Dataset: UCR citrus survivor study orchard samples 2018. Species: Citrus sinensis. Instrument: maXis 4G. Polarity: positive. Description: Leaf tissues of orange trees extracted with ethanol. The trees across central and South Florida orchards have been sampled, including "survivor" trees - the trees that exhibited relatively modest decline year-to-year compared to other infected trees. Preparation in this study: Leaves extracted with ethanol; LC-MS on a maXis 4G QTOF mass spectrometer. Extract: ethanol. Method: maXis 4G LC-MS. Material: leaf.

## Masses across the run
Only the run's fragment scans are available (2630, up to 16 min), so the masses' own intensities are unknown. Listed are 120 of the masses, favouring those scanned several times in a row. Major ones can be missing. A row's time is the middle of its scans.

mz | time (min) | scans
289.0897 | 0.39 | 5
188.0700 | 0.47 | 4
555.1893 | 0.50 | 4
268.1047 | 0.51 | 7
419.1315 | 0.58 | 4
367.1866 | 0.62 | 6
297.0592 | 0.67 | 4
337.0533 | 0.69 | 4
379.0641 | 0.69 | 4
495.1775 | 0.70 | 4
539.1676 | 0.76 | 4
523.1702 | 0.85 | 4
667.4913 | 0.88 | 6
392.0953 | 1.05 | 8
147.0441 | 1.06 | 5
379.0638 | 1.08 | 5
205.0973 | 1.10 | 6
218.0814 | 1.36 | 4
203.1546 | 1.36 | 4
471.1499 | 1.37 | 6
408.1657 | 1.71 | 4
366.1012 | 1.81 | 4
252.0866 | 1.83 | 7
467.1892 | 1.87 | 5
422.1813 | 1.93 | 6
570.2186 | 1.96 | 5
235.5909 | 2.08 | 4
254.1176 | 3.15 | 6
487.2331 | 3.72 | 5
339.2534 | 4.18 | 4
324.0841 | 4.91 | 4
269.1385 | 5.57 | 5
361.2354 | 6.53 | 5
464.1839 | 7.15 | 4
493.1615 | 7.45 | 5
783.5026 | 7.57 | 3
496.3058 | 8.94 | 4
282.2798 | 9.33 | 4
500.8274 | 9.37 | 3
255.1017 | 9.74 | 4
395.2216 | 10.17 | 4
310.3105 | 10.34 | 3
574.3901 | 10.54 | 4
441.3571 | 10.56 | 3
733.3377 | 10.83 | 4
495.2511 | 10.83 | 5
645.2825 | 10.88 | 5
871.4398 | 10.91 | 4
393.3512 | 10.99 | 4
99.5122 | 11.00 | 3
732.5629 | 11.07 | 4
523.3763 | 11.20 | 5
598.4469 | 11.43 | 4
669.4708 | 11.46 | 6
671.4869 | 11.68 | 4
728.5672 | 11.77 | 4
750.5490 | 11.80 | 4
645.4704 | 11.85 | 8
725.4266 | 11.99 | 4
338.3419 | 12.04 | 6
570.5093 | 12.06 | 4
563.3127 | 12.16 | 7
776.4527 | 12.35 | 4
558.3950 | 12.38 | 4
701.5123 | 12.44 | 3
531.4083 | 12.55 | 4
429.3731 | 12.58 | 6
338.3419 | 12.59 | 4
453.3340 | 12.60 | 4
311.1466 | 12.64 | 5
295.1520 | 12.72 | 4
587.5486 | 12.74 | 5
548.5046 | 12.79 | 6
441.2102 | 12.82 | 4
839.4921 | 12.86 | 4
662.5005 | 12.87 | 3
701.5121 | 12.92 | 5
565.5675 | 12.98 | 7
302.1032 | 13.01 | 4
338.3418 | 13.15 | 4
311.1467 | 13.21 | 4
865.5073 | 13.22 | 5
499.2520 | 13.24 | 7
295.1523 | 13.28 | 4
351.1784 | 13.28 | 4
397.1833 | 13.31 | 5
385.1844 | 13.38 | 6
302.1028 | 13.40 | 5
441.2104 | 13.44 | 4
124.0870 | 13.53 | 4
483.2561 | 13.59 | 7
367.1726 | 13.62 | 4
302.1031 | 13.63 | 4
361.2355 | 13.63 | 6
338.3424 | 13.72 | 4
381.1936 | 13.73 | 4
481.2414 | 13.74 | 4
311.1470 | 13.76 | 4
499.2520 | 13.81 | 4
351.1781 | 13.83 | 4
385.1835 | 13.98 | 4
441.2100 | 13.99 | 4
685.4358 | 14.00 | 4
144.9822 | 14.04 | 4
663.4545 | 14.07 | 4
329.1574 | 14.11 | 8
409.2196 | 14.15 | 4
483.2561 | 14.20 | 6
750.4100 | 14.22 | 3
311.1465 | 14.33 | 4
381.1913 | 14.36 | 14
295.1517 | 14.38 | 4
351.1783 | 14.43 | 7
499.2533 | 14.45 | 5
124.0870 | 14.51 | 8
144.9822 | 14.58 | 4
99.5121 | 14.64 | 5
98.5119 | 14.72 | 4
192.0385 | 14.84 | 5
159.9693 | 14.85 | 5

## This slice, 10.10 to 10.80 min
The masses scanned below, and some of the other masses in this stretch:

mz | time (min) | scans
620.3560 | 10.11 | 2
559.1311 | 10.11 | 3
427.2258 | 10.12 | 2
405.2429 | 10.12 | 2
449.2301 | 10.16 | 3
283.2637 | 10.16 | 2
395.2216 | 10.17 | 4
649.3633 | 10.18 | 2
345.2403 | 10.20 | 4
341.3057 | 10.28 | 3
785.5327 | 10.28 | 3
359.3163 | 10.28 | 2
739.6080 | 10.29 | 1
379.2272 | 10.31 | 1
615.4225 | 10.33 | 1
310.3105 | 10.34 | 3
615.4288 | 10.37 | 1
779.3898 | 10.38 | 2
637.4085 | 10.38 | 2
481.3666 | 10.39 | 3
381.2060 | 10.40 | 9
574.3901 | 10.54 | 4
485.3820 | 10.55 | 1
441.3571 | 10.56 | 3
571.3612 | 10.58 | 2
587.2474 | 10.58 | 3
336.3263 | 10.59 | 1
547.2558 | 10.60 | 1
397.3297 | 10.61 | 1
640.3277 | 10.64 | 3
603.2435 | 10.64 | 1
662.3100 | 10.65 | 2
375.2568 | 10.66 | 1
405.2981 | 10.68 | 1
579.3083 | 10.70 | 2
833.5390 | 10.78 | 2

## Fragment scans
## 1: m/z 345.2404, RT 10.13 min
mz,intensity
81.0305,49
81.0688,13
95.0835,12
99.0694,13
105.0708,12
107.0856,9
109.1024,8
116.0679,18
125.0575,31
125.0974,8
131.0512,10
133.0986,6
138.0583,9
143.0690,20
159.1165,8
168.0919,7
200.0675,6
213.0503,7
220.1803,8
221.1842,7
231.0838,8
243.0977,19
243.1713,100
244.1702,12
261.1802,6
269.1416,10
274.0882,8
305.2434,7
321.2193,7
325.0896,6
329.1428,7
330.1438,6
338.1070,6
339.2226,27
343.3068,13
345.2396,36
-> Tentative composition C20H34NaO3+.
Annotated peaks: m/z 345.2396 C20H34NaO3+ precursor; m/z 243.1713 C15H24NaO+; m/z 159.1165 C12H15+; m/z 125.0575 C5H10NaO2+; m/z 107.0856 C8H11+; m/z 105.0708 C8H9+; m/z 81.0305 C3H6NaO+

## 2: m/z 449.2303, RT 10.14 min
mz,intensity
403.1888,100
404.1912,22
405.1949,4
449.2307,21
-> Likely formula C26H34O5 ([M+Na]+, ion C26H34NaO5+).
Annotated peaks: m/z 449.2307 C26H34NaO5+ precursor; m/z 403.1888 C24H28NaO4+ (C2H6O lost)

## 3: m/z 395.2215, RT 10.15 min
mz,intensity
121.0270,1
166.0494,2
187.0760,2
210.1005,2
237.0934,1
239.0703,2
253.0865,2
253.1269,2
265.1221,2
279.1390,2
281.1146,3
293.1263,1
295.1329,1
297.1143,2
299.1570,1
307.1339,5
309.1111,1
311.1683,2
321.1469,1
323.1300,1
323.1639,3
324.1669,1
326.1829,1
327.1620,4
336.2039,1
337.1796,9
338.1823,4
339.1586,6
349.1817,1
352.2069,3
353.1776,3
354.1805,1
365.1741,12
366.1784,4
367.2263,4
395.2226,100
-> Tentative composition C25H31O4+.
Annotated peaks: m/z 395.2226 C25H31O4+ precursor; m/z 367.2263 C24H31O3+ (CO lost); m/z 365.1741 C23H25O4+ (C2H6 lost); m/z 339.1586 C21H23O4+ (C4H8 lost); m/z 337.1796 C22H25O3+ (C3H6O lost); m/z 323.1639 C21H23O3+ (C4H8O lost); m/z 321.1469 C21H21O3+ (C4H10O lost); m/z 309.1111 C19H17O4+ (C6H14 lost); m/z 307.1339 C20H19O3+ (C5H12O lost); m/z 295.1329 C19H19O3+; m/z 279.1390 C19H19O2+; m/z 265.1221 C18H17O2+; m/z 253.0865 C16H13O3+; m/z 239.0703 C15H11O3+; m/z 187.0760 C12H11O2+
Possible structures for C25H30O4 [M+H]+ (probability): 2-(3,5-ditert-butyl-4-methoxyphenyl)-7-methoxychromen-4-one, COc1ccc2c(=O)cc(-c3cc(C(C)(C)C)c(OC)c(C(C)(C)C)c3)oc2c1: 0.21; COc1ccc(C=Cc2c(CC=C(C)C)c(O)cc3c2CC(C(C)(C)O)O3)cc1: 0.06; other: 0.73

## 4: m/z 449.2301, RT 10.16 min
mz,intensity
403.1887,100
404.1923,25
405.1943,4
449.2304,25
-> Likely formula C26H34O5 ([M+Na]+, ion C26H34NaO5+).
Annotated peaks: m/z 449.2304 C26H34NaO5+ precursor; m/z 403.1887 C24H28NaO4+ (C2H6O lost)

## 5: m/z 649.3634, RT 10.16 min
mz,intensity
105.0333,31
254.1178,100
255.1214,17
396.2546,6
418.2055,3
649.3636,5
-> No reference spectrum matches. Candidate ion formulas, none certain: C41H49N2O5+, score 0.14.

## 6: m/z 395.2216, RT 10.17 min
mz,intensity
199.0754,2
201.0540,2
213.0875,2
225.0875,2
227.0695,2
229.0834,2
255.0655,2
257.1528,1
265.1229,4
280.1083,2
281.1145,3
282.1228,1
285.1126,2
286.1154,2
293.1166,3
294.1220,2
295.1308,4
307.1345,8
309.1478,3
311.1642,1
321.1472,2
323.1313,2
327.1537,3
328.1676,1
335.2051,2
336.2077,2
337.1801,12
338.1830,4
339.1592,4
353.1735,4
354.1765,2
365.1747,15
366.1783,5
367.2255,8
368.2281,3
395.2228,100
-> Tentative composition C25H31O4+.
Annotated peaks: m/z 395.2228 C25H31O4+ precursor; m/z 367.2255 C24H31O3+ (CO lost); m/z 365.1747 C23H25O4+ (C2H6 lost); m/z 353.1735 C22H25O4+ (C3H6 lost); m/z 339.1592 C21H23O4+ (C4H8 lost); m/z 337.1801 C22H25O3+ (C3H6O lost); m/z 336.2077 C23H28O2+•; m/z 328.1676 C20H24O4+•; m/z 321.1472 C21H21O3+ (C4H10O lost); m/z 311.1642 C20H23O3+ (C5H8O lost); m/z 309.1478 C20H21O3+ (C5H10O lost); m/z 293.1166 C19H17O3+; m/z 285.1126 C17H17O4+; m/z 280.1083 C18H16O3+•; m/z 265.1229 C18H17O2+; m/z 257.1528 C17H21O2+; m/z 255.0655 C15H11O4+; m/z 227.0695 C14H11O3+; m/z 201.0540 C12H9O3+; m/z 199.0754 C13H11O2+

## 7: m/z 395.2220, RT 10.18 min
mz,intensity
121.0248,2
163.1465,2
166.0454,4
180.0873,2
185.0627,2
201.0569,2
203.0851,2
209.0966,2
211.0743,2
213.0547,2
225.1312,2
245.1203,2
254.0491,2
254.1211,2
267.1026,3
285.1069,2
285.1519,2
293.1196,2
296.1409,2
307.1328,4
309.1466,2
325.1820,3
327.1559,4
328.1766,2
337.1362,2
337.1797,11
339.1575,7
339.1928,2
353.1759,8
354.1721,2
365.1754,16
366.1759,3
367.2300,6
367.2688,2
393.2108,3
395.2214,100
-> Tentative composition C25H31O4+.
Annotated peaks: m/z 395.2214 C25H31O4+ precursor; m/z 365.1754 C23H25O4+ (C2H6 lost); m/z 353.1759 C22H25O4+ (C3H6 lost); m/z 339.1575 C21H23O4+ (C4H8 lost); m/z 337.1797 C22H25O3+ (C3H6O lost); m/z 307.1328 C20H19O3+ (C5H12O lost); m/z 296.1409 C19H20O3+•; m/z 267.1026 C17H15O3+; m/z 213.0547 C13H9O3+; m/z 211.0743 C14H11O2+; m/z 209.0966 C15H13O+; m/z 203.0851 C16H11+
Possible structures for C25H30O4 [M+H]+ (probability): 2-(3,5-ditert-butyl-4-methoxyphenyl)-7-methoxychromen-4-one, COc1ccc2c(=O)cc(-c3cc(C(C)(C)C)c(OC)c(C(C)(C)C)c3)oc2c1: 0.09; C=CC(C)(C)c1cc2c(OC)c3c(c(C(C)(C)C=C)c2oc1=O)OC(C)(C)C=C3: 0.05; other: 0.86

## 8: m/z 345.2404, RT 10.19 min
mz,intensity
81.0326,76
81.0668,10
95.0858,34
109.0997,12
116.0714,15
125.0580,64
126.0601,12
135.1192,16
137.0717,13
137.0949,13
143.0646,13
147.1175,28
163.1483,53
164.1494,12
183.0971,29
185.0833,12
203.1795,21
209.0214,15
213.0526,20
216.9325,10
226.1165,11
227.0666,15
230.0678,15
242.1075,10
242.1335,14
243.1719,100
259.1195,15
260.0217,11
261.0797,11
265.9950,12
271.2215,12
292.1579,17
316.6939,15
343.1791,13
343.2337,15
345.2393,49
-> Tentative composition C20H34NaO3+.

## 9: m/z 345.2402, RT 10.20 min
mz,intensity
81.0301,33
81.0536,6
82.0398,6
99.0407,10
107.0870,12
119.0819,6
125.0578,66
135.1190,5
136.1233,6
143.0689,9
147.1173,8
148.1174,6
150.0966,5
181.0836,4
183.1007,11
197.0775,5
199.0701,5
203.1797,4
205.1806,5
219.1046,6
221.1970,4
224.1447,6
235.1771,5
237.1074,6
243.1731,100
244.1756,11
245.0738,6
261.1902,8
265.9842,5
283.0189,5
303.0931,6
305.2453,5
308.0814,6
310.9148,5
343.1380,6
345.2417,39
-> Likely formula C20H34O3 ([M+Na]+, ion C20H34NaO3+).
Annotated peaks: m/z 345.2417 C20H34NaO3+ precursor; m/z 243.1731 C17H23O+; m/z 205.1806 C11H25O3+; m/z 203.1797 C15H23+; m/z 183.1007 C10H15O3+; m/z 181.0836 C8H14NaO3+; m/z 147.1173 C11H15+; m/z 125.0578 C5H10NaO2+; m/z 99.0407 C3H8NaO2+; m/z 81.0301 C3H6NaO+

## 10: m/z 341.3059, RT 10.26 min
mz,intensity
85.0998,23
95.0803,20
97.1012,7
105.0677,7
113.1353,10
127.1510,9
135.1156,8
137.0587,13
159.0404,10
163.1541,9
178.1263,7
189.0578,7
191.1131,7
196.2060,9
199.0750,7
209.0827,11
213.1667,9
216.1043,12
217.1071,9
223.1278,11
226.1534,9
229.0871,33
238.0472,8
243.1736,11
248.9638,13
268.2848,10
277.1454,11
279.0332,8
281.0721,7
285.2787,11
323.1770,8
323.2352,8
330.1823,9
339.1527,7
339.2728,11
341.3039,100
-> Tentative composition C21H41O3+. A better scan would help confirm this.

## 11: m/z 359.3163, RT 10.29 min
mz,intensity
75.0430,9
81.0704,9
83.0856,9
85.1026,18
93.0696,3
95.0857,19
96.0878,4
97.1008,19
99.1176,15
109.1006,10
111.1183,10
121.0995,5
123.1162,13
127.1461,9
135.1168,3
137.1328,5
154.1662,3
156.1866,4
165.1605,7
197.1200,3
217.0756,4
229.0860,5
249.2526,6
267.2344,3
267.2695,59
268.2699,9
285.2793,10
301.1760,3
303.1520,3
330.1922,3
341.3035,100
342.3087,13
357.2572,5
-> Probably MG 18:0, C21H42O4, as [M+H]+.
Annotated peaks: m/z 341.3035 C21H41O3+ (H2O lost); m/z 285.2793 C18H37O2+ (C3H6O2 lost); m/z 137.1328 C10H17+; m/z 123.1162 C9H15+; m/z 109.1006 C8H13+; m/z 99.1176 C7H15+; m/z 97.1008 C7H13+; m/z 95.0857 C7H11+; m/z 83.0856 C6H11+; m/z 81.0704 C6H9+; m/z 75.0430 C3H7O2+

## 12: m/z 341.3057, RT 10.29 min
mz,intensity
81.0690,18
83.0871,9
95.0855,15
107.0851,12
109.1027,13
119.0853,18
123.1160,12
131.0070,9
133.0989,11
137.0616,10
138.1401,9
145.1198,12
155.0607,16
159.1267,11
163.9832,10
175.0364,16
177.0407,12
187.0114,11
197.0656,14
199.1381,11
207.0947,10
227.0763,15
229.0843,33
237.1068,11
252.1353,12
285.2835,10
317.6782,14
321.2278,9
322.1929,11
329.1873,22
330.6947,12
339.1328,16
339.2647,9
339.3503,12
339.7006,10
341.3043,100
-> The ion is C21H41O3+. A better scan would help confirm this. Much of the strong signal is not assigned to this ion.

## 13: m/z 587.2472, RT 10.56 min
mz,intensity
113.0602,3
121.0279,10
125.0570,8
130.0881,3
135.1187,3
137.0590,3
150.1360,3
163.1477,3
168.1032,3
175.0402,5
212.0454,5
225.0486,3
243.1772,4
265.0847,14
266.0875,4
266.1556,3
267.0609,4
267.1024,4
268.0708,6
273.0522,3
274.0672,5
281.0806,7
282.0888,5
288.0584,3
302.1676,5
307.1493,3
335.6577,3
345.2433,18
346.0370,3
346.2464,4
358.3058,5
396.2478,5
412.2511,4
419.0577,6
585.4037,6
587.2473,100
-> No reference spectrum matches. No formula scored well. By mass alone: 163.1477 C12H19+, 113.0602 C6H9O2+.

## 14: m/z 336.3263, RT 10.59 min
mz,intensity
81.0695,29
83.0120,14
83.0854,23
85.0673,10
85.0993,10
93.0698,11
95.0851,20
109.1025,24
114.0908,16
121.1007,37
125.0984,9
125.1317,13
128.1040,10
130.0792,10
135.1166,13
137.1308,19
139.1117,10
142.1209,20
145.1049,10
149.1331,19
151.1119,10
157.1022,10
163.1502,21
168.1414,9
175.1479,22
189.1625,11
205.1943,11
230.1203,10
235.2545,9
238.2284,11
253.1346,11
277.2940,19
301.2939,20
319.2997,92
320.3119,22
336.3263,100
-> Probably FA 22:2 amide, C22H41NO, as [M+H]+.
Annotated peaks: m/z 336.3263 C22H42NO+ precursor; m/z 319.2997 C22H39O+ (NH3 lost); m/z 205.1943 C15H25+; m/z 175.1479 C13H19+; m/z 151.1119 C10H15O+; m/z 149.1331 C11H17+; m/z 139.1117 C9H15O+; m/z 135.1166 C10H15+; m/z 125.1317 C9H17+; m/z 121.1007 C9H13+; m/z 114.0908 C6H12NO+; m/z 95.0851 C7H11+; m/z 93.0698 C7H9+; m/z 83.0854 C6H11+; m/z 81.0695 C6H9+

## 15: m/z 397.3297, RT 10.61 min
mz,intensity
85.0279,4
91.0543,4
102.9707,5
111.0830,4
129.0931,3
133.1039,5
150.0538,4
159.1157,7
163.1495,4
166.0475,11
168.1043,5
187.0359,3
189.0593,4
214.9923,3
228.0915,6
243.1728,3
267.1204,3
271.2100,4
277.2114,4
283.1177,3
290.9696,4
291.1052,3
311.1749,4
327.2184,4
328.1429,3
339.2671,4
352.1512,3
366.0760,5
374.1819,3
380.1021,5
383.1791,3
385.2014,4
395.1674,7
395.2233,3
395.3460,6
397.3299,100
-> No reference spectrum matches. No formula scored well. By mass alone: 91.0543 C7H7+, 85.0279 C4H5O2+.

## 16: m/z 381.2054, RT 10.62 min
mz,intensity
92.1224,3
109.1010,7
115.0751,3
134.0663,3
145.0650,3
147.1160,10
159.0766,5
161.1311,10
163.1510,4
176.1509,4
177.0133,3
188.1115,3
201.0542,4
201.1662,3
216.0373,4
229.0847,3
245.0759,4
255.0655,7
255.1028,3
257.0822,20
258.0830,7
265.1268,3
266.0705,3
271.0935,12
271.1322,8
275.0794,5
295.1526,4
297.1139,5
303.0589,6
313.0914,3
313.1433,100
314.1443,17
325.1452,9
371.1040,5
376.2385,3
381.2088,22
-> Tentative composition C24H29O4+.
Annotated peaks: m/z 381.2088 C24H29O4+ precursor; m/z 313.1433 C19H21O4+ (C5H8 lost); m/z 271.1322 C17H19O3+; m/z 255.0655 C15H11O4+; m/z 201.0542 C12H9O3+; m/z 147.1160 C11H15+; m/z 109.1010 C8H13+

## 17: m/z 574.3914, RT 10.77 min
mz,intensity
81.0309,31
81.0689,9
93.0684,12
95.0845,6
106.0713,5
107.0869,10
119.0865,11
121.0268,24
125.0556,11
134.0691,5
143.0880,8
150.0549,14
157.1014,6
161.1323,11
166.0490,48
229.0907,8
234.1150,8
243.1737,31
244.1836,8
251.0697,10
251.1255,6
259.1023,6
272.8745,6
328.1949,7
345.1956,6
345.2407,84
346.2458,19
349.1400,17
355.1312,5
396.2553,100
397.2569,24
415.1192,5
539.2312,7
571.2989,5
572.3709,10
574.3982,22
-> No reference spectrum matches. No formula scored well. By mass alone: 161.1323 C12H17+, 157.1014 C12H13+.

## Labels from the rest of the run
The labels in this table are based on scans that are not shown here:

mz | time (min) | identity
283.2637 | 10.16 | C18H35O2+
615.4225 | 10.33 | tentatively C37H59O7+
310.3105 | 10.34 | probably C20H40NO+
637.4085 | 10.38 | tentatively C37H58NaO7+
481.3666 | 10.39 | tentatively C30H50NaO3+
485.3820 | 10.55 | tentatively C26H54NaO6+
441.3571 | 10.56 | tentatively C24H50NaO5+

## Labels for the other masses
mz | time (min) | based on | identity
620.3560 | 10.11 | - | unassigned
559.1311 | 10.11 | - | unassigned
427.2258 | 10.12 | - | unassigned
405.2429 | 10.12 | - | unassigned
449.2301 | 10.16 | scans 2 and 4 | probably C26H34O5 [M+Na]+
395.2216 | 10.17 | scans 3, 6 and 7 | tentatively C25H31O4+
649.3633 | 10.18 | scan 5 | unassigned
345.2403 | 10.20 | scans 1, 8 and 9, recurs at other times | probably C20H34O3 [M+Na]+ (perhaps background, or a peak's tail)
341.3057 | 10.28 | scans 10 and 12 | tentatively C21H41O3+
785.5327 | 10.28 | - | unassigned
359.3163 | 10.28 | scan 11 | likely MG 18:0, C21H42O4 [M+H]+
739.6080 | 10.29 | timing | probably [2M+Na]+ of the molecule that gives 359.3163 (likely MG 18:0)
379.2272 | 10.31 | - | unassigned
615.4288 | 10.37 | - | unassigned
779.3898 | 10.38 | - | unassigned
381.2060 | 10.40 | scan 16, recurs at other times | tentatively C24H29O4+ (perhaps background, or a peak's tail)
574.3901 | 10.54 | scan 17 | unassigned
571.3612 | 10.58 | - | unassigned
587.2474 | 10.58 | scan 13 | unassigned
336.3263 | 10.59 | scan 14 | likely FA 22:2 amide, C22H41NO [M+H]+, usually a lab contaminant
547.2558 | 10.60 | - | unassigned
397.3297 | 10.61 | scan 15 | unassigned
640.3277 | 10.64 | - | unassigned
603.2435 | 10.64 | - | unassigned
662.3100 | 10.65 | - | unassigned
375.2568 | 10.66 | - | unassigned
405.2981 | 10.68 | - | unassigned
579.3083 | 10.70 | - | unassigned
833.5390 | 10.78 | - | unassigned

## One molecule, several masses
- At 10.28 min, 2 masses probably come from one molecule, likely MG 18:0 (C21H42O4): 359.3163 [M+H]+ and 739.6080 [2M+Na]+.